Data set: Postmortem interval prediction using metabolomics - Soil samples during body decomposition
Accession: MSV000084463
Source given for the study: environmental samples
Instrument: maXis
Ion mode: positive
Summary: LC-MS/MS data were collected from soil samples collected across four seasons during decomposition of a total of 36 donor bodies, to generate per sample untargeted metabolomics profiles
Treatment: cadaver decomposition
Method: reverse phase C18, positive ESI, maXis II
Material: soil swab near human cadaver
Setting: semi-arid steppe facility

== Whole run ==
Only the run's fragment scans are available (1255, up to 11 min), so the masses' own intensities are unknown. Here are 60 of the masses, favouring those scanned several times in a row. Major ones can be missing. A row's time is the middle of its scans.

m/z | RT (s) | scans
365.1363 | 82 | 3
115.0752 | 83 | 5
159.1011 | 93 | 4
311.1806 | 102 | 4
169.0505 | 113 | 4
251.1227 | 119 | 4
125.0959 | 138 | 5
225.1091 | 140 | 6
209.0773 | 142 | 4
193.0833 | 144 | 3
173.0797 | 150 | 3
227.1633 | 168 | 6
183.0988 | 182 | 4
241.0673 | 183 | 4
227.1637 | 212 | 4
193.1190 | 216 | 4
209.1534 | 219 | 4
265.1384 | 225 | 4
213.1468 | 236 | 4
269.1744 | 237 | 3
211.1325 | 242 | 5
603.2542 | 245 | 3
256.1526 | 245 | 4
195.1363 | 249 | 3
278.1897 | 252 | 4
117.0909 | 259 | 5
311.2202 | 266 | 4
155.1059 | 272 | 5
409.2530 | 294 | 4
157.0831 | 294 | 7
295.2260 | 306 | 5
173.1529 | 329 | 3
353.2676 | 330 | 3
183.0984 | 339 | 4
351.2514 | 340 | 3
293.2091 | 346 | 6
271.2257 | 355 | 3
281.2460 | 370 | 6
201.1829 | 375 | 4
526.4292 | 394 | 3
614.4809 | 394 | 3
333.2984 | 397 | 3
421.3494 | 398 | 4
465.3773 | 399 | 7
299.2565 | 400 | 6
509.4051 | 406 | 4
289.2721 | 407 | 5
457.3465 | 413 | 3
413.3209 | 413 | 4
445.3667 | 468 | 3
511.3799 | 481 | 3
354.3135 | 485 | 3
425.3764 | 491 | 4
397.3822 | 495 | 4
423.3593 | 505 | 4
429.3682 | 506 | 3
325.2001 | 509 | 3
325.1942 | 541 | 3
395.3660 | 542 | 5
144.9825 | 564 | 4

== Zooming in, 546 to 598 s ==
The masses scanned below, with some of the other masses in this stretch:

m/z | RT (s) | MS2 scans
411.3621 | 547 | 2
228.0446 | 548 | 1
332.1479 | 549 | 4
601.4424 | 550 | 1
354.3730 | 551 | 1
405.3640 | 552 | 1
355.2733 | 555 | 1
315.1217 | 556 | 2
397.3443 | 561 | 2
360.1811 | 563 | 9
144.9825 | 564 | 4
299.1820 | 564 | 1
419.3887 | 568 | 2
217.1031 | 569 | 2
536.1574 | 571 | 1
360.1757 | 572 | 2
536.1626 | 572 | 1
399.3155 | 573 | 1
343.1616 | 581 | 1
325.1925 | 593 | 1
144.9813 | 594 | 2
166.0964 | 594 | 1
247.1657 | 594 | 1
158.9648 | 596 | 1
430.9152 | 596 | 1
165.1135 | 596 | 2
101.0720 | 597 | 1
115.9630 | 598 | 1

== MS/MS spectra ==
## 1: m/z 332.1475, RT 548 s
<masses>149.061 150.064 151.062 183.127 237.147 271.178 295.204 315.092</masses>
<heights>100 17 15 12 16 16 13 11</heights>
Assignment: Ion C18H22NO5+, likely [M+NH4]+ of C18H18O5; structure open. This scan alone may not settle the call.
Fragment ions: 149.061: C9H9O2+
Structure candidates for C18H18O5 [M+NH4]+, most likely first: Diethylene glycol dibenzoate, O=C(OCCOCCOC(=O)c1ccccc1)c1ccccc1: 0.32; none of these: 0.68

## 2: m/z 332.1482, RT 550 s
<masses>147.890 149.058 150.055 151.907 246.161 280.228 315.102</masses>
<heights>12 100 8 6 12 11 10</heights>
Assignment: Ion formula C18H22NO5+; adduct and structure open. This scan alone may not settle the call.
Fragment ions: 149.058: C9H9O2+; 150.055: C8H8NO2+

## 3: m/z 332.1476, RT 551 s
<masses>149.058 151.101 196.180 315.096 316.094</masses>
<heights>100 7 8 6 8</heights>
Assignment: Ion formula C18H22NO5+; adduct and structure open. This scan alone may not settle the call.
Fragment ions: 149.058: C9H9O2+

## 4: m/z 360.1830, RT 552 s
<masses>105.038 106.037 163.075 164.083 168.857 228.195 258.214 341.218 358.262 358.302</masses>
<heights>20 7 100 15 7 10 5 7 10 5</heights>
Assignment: [M+NH4]+ of C20H22O5; probably Di(propylene glycol) dibenzoate, CC(COCC(C)OC(=O)c1ccccc1)OC(=O)c1ccccc1 or a near isomer. Class: Benzene and substituted derivatives. This scan alone may not settle the call.
Fragment ions: 163.075: C10H11O2+
Structure candidates for C20H22O5 [M+NH4]+, most likely first: Di(propylene glycol) dibenzoate, CC(COCC(C)OC(=O)c1ccccc1)OC(=O)c1ccccc1: 0.46; 2-(2-benzoyloxypropoxy)propyl benzoate, CC(COC(=O)c1ccccc1)OCC(C)OC(=O)c1ccccc1: 0.19; 2-(1-benzoyloxypropan-2-yloxy)propyl benzoate, CC(COC(=O)c1ccccc1)OC(C)COC(=O)c1ccccc1: 0.09; 3-(3-benzoyloxypropoxy)propyl benzoate, O=C(OCCCOCCCOC(=O)c1ccccc1)c1ccccc1: 0.08; none of these: 0.18

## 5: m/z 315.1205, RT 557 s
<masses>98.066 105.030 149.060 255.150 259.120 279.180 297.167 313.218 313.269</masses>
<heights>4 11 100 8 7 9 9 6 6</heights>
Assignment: [M+H]+ of C18H18O5, probably Diethylene glycol dibenzoate, O=C(OCCOCCOC(=O)c1ccccc1)c1ccccc1. This scan alone may not settle the call.
Fragment ions: 149.060: C9H9O2+ (piece *CCOC(=O)c1ccccc1)
Structure candidates for C18H18O5 [M+H]+, most likely first: Diethylene glycol dibenzoate, O=C(OCCOCCOC(=O)c1ccccc1)c1ccccc1: 0.76; none of these: 0.24

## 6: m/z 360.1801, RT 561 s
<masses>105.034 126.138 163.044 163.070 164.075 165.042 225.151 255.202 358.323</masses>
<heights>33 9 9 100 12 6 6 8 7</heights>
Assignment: Ion formula C20H26NO5+; adduct and structure open. This scan alone may not settle the call. Much of the strong signal is not assigned to this ion.

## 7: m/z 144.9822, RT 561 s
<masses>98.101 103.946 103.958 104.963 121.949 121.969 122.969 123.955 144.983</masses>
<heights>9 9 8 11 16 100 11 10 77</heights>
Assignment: Ion formula probably C5H2N2NaS+. This scan alone may not settle the call. Much of the strong signal is not assigned to this ion.

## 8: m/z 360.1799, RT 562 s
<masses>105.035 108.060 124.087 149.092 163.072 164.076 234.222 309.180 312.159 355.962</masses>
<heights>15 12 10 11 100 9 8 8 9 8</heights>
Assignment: Ion formula C20H26NO5+; adduct and structure open. This scan alone may not settle the call. Much of the strong signal is not assigned to this ion.

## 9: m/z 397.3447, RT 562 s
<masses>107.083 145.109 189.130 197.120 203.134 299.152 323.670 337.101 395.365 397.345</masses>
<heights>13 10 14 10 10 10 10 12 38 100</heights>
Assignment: Ion formula probably C28H45O+. This scan alone may not settle the call.

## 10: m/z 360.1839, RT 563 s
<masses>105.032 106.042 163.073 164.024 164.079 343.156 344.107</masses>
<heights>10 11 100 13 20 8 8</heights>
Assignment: Tentatively Di(propylene glycol) dibenzoate, CC(COCC(C)OC(=O)c1ccccc1)OC(=O)c1ccccc1 or a related isomer (C20H22O5, [M+NH4]+). This scan alone may not settle the call.
Fragment ions: 105.032: C7H5O+; 163.073: C10H11O2+; 343.156: C20H23O5+ loss of NH3
Structure candidates for C20H22O5 [M+NH4]+, most likely first: Di(propylene glycol) dibenzoate, CC(COCC(C)OC(=O)c1ccccc1)OC(=O)c1ccccc1: 0.23; 2-(2-benzoyloxypropoxy)propyl benzoate, CC(COC(=O)c1ccccc1)OCC(C)OC(=O)c1ccccc1: 0.08; 2-(1-benzoyloxypropan-2-yloxy)propyl benzoate, CC(COC(=O)c1ccccc1)OC(C)COC(=O)c1ccccc1: 0.07; 3-(3-benzoyloxypropoxy)propyl benzoate, O=C(OCCCOCCCOC(=O)c1ccccc1)c1ccccc1: 0.06; none of these: 0.56

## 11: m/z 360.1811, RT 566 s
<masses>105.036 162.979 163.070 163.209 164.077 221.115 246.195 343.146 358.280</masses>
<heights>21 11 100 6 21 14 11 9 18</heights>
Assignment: Ion formula C20H26NO5+; adduct and structure open. This scan alone may not settle the call. Much of the strong signal is not assigned to this ion.

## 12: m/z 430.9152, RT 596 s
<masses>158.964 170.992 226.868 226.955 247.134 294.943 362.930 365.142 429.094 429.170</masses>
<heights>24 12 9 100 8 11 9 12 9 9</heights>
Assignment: Likely salt cluster ion. This scan alone may not settle the call.

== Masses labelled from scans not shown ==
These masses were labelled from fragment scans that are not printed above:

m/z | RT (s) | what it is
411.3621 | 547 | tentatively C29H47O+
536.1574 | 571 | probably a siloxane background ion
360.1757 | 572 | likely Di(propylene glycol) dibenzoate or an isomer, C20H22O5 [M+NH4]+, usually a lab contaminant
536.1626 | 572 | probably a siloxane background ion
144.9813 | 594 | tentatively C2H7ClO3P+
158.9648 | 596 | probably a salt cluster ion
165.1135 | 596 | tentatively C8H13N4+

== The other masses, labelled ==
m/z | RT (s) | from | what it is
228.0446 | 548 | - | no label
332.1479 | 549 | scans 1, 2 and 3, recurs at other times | probably C18H18O5 [M+NH4]+ (perhaps background, or a peak's tail)
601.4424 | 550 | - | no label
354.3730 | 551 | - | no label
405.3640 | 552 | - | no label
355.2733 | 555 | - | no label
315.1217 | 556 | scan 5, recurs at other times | likely Diethylene glycol dibenzoate, C18H18O5 [M+H]+, usually a lab contaminant (perhaps background, or a peak's tail)
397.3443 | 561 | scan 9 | tentatively C28H45O+
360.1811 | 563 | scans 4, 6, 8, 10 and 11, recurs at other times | likely Di(propylene glycol) dibenzoate or an isomer, C20H22O5 [M+NH4]+, usually a lab contaminant (perhaps background, or a peak's tail)
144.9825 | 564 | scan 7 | tentatively C5H2N2NaS+ (the spectrum may be mixed)
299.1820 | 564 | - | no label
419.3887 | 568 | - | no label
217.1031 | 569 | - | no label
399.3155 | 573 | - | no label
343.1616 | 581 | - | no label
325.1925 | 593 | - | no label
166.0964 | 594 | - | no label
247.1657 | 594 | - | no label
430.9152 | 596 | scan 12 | probably a salt cluster ion
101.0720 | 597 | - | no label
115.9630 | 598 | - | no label